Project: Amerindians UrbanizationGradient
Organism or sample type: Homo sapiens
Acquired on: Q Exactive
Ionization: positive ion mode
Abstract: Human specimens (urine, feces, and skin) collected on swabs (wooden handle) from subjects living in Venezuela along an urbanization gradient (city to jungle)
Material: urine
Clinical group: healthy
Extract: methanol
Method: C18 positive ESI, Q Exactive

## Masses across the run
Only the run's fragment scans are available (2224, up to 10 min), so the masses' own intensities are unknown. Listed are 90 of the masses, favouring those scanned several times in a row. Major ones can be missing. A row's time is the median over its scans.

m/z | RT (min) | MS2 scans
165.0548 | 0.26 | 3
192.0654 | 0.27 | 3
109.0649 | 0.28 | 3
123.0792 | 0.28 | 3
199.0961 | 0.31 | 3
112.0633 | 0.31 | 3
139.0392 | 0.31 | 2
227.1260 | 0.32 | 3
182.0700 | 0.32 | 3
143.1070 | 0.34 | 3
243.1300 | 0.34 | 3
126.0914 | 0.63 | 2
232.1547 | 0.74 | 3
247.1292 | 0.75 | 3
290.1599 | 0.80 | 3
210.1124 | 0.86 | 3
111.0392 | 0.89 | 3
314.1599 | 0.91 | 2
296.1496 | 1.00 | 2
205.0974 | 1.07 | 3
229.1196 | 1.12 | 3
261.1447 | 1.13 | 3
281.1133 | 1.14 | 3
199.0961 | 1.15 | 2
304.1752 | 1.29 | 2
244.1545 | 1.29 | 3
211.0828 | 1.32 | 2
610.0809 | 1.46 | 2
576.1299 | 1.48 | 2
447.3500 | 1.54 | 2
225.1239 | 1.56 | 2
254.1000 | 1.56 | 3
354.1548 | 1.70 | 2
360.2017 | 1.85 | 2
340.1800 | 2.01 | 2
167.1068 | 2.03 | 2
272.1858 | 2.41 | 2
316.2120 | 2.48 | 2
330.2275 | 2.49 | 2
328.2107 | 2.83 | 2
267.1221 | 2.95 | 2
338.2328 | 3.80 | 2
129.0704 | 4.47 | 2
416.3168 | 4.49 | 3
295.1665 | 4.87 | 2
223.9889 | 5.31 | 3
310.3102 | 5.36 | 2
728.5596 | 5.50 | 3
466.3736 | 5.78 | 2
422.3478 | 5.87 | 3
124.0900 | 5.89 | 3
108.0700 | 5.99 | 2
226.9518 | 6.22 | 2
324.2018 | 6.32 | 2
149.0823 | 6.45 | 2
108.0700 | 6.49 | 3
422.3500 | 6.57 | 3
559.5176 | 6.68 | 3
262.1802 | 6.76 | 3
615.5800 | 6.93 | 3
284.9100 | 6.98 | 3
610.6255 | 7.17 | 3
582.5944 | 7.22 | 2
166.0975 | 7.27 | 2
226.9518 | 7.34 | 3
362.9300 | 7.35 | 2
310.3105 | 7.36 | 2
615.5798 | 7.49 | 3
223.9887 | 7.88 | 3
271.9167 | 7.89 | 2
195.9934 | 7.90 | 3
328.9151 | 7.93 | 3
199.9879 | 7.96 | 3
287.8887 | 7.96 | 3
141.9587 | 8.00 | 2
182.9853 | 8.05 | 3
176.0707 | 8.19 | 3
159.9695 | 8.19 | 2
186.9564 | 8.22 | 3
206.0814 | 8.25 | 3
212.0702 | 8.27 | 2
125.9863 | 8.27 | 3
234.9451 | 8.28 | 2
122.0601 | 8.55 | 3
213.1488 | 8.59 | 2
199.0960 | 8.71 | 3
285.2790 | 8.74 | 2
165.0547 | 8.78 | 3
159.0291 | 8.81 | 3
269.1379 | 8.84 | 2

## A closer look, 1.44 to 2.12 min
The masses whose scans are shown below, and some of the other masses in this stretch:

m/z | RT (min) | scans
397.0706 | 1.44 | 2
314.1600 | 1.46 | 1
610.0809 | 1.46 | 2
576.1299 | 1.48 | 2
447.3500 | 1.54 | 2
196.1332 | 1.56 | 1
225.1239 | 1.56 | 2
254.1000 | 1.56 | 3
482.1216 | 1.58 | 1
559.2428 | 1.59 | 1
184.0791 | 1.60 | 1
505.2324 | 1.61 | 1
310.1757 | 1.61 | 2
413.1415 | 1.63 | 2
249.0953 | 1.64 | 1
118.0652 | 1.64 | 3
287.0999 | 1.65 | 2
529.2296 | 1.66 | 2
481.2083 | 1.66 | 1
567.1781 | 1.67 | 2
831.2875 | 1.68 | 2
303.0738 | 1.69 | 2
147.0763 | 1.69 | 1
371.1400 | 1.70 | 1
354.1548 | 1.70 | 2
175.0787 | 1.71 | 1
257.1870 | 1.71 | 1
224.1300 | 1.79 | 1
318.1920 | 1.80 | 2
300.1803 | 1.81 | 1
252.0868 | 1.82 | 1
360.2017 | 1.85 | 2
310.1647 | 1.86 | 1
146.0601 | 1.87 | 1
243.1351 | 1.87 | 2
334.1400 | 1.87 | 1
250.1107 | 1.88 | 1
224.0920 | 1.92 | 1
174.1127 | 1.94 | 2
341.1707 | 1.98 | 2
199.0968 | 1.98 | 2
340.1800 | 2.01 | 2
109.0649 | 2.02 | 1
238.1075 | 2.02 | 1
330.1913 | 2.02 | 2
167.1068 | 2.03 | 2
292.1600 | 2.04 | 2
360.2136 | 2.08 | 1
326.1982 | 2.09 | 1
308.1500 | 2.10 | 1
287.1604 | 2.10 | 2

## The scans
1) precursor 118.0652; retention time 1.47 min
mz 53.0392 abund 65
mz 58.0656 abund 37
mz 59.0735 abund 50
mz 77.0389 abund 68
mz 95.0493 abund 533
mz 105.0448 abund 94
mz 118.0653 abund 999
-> Ion formula probably C8H8N+.

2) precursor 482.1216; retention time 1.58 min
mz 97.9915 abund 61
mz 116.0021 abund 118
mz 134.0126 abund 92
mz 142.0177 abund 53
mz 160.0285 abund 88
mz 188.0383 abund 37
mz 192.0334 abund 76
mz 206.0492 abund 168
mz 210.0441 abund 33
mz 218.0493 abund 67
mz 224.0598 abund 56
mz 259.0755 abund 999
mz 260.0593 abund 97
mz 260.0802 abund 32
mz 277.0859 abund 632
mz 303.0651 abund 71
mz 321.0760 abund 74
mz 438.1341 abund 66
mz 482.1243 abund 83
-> Tentative formulas, best first: C21H25NO10P+, score 0.69. If C21H25NO10P+: fragment formulas: 438.1341 C20H25NO8P+, 321.0760 C19H13O5+, 303.0651 C19H11O4+, 277.0859 C18H13O3+, 259.0755 C18H11O2+. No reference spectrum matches.

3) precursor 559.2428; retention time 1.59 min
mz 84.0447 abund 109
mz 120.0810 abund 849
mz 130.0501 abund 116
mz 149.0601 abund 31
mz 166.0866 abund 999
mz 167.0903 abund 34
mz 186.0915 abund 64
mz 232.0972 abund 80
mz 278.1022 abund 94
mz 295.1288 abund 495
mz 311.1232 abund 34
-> By mass alone: 130.0501 C5H8NO3+, 120.0810 C8H10N+, 84.0447 C4H6NO+. No formula scored well. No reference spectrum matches.

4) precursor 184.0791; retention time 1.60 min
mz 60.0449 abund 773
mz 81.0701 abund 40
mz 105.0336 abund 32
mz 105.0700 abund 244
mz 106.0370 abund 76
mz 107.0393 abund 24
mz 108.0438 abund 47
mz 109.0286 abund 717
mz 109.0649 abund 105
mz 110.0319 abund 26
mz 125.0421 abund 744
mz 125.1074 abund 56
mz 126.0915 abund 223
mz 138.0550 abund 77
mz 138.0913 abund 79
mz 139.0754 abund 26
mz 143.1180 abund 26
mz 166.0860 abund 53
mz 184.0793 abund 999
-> Ion formula probably C9H14NOS+.
Assigned peaks: 60.0449 = C2H6NO+ | 81.0701 = C6H9+ | 105.0336 = C7H5O+ | 105.0700 = C8H9+ | 108.0438 = C6H6NO+ | 109.0649 = C7H9O+ | 125.0421 = C7H9S+ | 126.0915 = C7H12NO+ | 138.0913 = C8H12NO+ | 184.0793 = C9H14NOS+ precursor

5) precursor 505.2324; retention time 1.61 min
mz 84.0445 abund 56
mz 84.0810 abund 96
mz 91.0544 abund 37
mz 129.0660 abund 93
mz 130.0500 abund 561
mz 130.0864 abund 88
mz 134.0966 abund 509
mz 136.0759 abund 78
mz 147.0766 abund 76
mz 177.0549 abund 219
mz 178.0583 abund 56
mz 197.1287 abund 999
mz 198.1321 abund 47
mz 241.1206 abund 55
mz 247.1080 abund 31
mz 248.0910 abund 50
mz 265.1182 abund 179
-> By mass alone: 147.0766 C5H11N2O3+, 134.0966 C9H12N+, 130.0500 C5H8NO3+, 129.0660 C5H9N2O2+, 84.0810 C5H10N+, 84.0445 C4H6NO+. No formula scored well. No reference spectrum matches.

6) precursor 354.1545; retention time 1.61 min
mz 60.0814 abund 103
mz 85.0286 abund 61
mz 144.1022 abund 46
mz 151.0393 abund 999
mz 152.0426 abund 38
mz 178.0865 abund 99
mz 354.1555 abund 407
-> C17H24NO7+; most likely C17H23NO7 as [M+H]+. No structure assigned.
Candidates for C17H23NO7 [M+H]+, with the chance of each: 0.19 COc1cc(C(=O)CC(=O)OC(CC(=O)[O-])C[N+](C)(C)C)ccc1O (in silico) | 0.81 none of these
Assigned peaks: 60.0814 = C3H10N+ | 85.0286 = C4H5O2+ | 144.1022 = C7H14NO2+ | 151.0393 = C8H7O3+ | 178.0865 = C10H12NO2+ | 354.1555 = C17H24NO7+ precursor

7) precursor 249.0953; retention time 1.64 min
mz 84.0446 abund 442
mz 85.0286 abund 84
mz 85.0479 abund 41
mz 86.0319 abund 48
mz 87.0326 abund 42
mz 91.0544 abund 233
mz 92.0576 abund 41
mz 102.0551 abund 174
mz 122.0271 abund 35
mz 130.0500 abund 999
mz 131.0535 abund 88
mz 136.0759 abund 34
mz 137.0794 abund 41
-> [M+H-H2O]+ of C13H15NO5; a weak lead is N-Phenylacetylglutamic acid, O=C(O)CCC(NC(=O)Cc1ccccc1)C(=O)O or something close to it. Likely class: Carboxylic acids and derivatives. What was isolated is the M+1 isotope of that ion.

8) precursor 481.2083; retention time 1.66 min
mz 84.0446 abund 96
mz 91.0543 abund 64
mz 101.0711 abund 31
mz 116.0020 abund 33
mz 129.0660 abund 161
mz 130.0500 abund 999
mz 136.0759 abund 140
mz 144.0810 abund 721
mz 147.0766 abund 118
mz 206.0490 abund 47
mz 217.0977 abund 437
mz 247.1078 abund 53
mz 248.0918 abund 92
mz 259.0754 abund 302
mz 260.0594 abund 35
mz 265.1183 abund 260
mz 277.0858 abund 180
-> By mass alone: 147.0766 C5H11N2O3+, 144.0810 C10H10N+, 130.0500 C5H8NO3+, 129.0660 C5H9N2O2+, 91.0543 C7H7+, 84.0446 C4H6NO+. No formula scored well. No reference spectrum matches.

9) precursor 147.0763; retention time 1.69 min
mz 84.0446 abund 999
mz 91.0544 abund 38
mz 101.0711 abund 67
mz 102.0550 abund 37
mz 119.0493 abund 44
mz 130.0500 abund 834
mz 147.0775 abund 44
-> C5H10N2O3, seen as [M+H]+. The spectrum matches Glutamine, NC(=O)CCC(N)C(=O)O (MSI level 2). Compound class: Carboxylic acids and derivatives.
Assigned peaks: 84.0446 = C4H6NO+ | 101.0711 = C4H9N2O+ | 102.0550 = C4H8NO2+ | 130.0500 = C5H8NO3+ | 147.0775 = C5H11N2O3+ precursor

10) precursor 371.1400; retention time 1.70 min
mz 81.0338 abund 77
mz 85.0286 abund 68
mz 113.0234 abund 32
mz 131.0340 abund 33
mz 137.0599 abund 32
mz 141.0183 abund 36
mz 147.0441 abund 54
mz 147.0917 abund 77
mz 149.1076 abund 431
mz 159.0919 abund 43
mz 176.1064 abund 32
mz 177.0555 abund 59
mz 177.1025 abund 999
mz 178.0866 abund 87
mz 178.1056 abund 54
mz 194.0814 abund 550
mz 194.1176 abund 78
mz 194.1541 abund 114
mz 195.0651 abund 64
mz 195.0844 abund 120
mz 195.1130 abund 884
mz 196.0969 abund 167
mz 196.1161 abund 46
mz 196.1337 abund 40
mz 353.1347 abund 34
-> By mass alone: 149.1076 C9H13N2+, 147.0917 C9H11N2+, 85.0286 C4H5O2+, 81.0338 C5H5O+. No formula scored well. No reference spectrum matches.

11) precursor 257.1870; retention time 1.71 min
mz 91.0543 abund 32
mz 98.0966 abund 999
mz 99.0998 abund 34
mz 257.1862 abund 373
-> C13H25N2O3+; most likely C13H24N2O3 as [M+H]+. No structure assigned. Likely class: Carboxylic acids and derivatives.
Assigned peaks: 98.0966 = C6H12N+ | 257.1862 = C13H25N2O3+ precursor

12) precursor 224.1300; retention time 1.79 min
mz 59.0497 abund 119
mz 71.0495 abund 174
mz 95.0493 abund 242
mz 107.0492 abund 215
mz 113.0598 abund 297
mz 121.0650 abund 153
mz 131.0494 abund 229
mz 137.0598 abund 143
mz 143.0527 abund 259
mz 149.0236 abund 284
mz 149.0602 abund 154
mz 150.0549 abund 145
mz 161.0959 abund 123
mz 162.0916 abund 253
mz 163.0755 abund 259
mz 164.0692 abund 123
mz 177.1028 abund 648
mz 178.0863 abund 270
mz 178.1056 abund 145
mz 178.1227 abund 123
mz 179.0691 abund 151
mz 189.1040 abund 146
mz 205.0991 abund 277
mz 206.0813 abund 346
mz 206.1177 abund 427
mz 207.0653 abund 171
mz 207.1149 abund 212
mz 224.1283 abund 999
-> By mass alone: 71.0495 C4H7O+, 59.0497 C3H7O+. No formula scored well. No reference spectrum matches.

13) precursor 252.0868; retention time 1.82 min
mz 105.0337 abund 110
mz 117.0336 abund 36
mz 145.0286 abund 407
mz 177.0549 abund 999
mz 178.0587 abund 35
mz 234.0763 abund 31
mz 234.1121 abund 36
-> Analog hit: Ferulamide | COc1cc(C=CC(N)=O)ccc1O | [M+H]+ | delta +58.0055 | +C2H2O2. Likely C12H13NO5, observed as [M+H]+. The formula is firmer than the structure.
Assigned peaks: 105.0337 = C7H5O+ | 117.0336 = C8H5O+ | 145.0286 = C9H5O2+ | 177.0549 = C10H9O3+

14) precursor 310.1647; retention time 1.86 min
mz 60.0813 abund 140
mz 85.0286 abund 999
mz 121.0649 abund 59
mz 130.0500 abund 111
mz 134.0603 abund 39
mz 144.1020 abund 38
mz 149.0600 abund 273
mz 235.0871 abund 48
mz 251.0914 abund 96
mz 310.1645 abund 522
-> Composition C16H24NO5+; not identified further.
Assigned peaks: 60.0813 = C3H10N+ | 85.0286 = C4H5O2+ | 121.0649 = C8H9O+ | 130.0500 = C5H8NO3+ | 149.0600 = C9H9O2+ | 251.0914 = C13H15O5+ | 310.1645 = C16H24NO5+ precursor

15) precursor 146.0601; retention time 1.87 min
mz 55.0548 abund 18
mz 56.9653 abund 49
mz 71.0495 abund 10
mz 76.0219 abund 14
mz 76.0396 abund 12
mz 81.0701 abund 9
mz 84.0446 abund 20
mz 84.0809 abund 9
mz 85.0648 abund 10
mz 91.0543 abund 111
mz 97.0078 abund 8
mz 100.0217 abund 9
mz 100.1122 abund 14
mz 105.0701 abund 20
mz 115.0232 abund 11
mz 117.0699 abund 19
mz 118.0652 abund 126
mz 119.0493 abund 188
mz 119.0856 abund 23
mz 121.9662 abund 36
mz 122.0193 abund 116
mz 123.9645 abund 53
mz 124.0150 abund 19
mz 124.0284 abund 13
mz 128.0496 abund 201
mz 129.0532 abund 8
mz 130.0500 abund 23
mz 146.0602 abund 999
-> Composition C9H8NO+; not identified further.
Assigned peaks: 91.0543 = C7H7+ | 118.0652 = C8H8N+ | 119.0493 = C8H7O+ | 128.0496 = C9H6N+ | 146.0602 = C9H8NO+ precursor

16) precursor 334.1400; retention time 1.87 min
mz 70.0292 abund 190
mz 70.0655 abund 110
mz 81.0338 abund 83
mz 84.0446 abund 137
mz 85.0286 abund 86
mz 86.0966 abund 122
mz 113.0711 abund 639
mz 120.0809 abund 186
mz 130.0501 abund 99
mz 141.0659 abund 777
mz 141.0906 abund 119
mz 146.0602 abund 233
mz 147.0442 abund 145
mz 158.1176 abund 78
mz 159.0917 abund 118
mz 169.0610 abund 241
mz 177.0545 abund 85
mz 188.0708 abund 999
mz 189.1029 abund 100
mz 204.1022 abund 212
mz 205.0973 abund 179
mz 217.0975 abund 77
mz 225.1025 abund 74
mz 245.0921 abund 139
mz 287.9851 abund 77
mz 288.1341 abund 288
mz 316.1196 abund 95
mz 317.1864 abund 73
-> C16H20N3O5+; most likely C16H19N3O5 as [M+H]+. No structure assigned.
Assigned peaks: 70.0292 = C3H4NO+ | 70.0655 = C4H8N+ | 81.0338 = C5H5O+ | 84.0446 = C4H6NO+ | 85.0286 = C4H5O2+ | 86.0966 = C5H12N+ | 113.0711 = C5H9N2O+ | 120.0809 = C8H10N+ | 130.0501 = C5H8NO3+ | 141.0659 = C6H9N2O2+ | 141.0906 = C8H13O2+ | 146.0602 = C9H8NO+ | 147.0442 = C9H7O2+ | 158.1176 = C8H16NO2+ | 159.0917 = C10H11N2+ | 169.0610 = C7H9N2O3+ | 177.0545 = C10H9O3+ | 188.0708 = C11H10NO2+ | 189.1029 = C11H13N2O+ | 204.1022 = C12H14NO2+ | 205.0973 = C11H13N2O2+ | 217.0975 = C12H13N2O2+ | 225.1025 = C14H13N2O+ | 245.0921 = C13H13N2O3+ | 288.1341 = C15H18N3O3+

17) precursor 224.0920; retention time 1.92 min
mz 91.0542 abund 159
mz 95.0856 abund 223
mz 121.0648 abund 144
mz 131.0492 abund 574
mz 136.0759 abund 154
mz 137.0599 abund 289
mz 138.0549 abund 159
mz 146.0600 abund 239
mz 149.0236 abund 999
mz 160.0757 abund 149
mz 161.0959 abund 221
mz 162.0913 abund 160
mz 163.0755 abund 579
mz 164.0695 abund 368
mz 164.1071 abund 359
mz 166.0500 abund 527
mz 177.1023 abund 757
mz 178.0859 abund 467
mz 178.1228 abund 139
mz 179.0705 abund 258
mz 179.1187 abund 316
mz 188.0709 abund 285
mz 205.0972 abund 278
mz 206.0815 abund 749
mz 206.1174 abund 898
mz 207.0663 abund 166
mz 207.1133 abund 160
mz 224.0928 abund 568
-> Composition C11H14NO4+; not identified further.
Assigned peaks: 91.0542 = C7H7+ | 95.0856 = C7H11+ | 121.0648 = C8H9O+ | 131.0492 = C9H7O+ | 136.0759 = C8H10NO+ | 137.0599 = C8H9O2+ | 138.0549 = C7H8NO2+ | 146.0600 = C9H8NO+ | 149.0236 = C8H5O3+ | 160.0757 = C10H10NO+ | 162.0913 = C10H12NO+ | 163.0755 = C10H11O2+ | 166.0500 = C8H8NO3+ | 178.0859 = C10H12NO2+ | 179.0705 = C10H11O3+ | 188.0709 = C11H10NO2+ | 206.0815 = C11H12NO3+ | 207.0663 = C11H11O4+ | 224.0928 = C11H14NO4+ precursor

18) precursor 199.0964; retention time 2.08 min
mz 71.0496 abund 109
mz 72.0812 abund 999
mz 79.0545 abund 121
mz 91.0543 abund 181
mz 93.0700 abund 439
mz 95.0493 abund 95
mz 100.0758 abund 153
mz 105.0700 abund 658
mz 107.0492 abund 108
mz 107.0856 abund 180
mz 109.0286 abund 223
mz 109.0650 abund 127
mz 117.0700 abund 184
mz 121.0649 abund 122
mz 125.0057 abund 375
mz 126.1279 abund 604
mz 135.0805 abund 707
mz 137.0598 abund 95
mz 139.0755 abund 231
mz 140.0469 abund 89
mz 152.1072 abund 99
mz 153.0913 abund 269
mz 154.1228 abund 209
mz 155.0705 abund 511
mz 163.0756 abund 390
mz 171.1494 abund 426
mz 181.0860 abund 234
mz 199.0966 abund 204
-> C10H15O4+; most likely C10H14O4 as [M+H]+. No structure assigned.
Assigned peaks: 71.0496 = C4H7O+ | 79.0545 = C6H7+ | 91.0543 = C7H7+ | 93.0700 = C7H9+ | 95.0493 = C6H7O+ | 105.0700 = C8H9+ | 107.0492 = C7H7O+ | 107.0856 = C8H11+ | 109.0286 = C6H5O2+ | 109.0650 = C7H9O+ | 117.0700 = C9H9+ | 121.0649 = C8H9O+ | 135.0805 = C9H11O+ | 137.0598 = C8H9O2+ | 139.0755 = C8H11O2+ | 153.0913 = C9H13O2+ | 155.0705 = C8H11O3+ | 163.0756 = C10H11O2+ | 181.0860 = C10H13O3+ | 199.0966 = C10H15O4+ precursor

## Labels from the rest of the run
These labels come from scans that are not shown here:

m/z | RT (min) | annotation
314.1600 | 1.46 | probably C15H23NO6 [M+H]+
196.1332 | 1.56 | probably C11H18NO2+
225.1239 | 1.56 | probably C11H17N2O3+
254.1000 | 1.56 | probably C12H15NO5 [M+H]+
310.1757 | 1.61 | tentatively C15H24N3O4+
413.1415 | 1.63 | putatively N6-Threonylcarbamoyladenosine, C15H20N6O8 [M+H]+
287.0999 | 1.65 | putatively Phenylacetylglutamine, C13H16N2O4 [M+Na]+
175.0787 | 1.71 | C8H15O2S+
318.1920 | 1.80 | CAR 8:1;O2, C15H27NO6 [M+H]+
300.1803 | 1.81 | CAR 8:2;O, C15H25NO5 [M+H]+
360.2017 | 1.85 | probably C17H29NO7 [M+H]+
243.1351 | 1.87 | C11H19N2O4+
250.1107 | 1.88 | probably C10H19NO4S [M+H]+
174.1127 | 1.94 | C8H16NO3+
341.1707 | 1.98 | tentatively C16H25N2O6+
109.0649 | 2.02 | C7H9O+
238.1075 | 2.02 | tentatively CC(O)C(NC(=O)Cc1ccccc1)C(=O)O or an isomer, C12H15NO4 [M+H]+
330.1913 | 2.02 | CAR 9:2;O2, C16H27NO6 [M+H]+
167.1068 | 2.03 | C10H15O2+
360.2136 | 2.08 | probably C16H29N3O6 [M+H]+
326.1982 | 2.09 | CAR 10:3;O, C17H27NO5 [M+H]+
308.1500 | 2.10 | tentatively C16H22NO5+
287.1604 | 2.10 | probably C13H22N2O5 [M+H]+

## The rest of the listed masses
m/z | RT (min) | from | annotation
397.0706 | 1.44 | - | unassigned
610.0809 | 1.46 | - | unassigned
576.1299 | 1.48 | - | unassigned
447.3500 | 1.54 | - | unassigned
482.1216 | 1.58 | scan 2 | unassigned
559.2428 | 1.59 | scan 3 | unassigned
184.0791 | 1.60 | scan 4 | tentatively C9H14NOS+
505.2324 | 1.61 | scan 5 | unassigned
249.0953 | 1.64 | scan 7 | perhaps an isotope peak of C13H14NO4+
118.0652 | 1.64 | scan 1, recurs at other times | tentatively C8H8N+ (perhaps background, or a peak's tail)
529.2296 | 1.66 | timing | probably [2M+H]+ of the molecule that gives 287.0999 (putatively Phenylacetylglutamine)
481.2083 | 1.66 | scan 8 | unassigned
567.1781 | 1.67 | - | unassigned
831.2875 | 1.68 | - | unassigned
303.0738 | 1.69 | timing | probably [M+K]+ of the molecule that gives 287.0999 (putatively Phenylacetylglutamine)
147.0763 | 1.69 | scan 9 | putatively Glutamine, C5H10N2O3 [M+H]+
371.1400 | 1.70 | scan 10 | unassigned
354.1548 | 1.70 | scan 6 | probably C17H23NO7 [M+H]+
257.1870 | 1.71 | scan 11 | probably C13H24N2O3 [M+H]+
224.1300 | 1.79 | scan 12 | unassigned
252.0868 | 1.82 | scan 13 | probably C12H13NO5 [M+H]+
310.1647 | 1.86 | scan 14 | C16H24NO5+
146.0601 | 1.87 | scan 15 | C9H8NO+
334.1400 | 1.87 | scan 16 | probably C16H19N3O5 [M+H]+
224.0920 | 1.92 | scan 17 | C11H14NO4+
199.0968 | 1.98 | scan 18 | probably C10H14O4 [M+H]+
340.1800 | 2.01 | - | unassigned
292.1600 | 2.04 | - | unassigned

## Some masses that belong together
- At 1.65 min, 3 masses probably come from one molecule, putatively Phenylacetylglutamine (C13H16N2O4): 287.0999 [M+Na]+, 303.0738 [M+K]+ and 529.2296 [2M+H]+.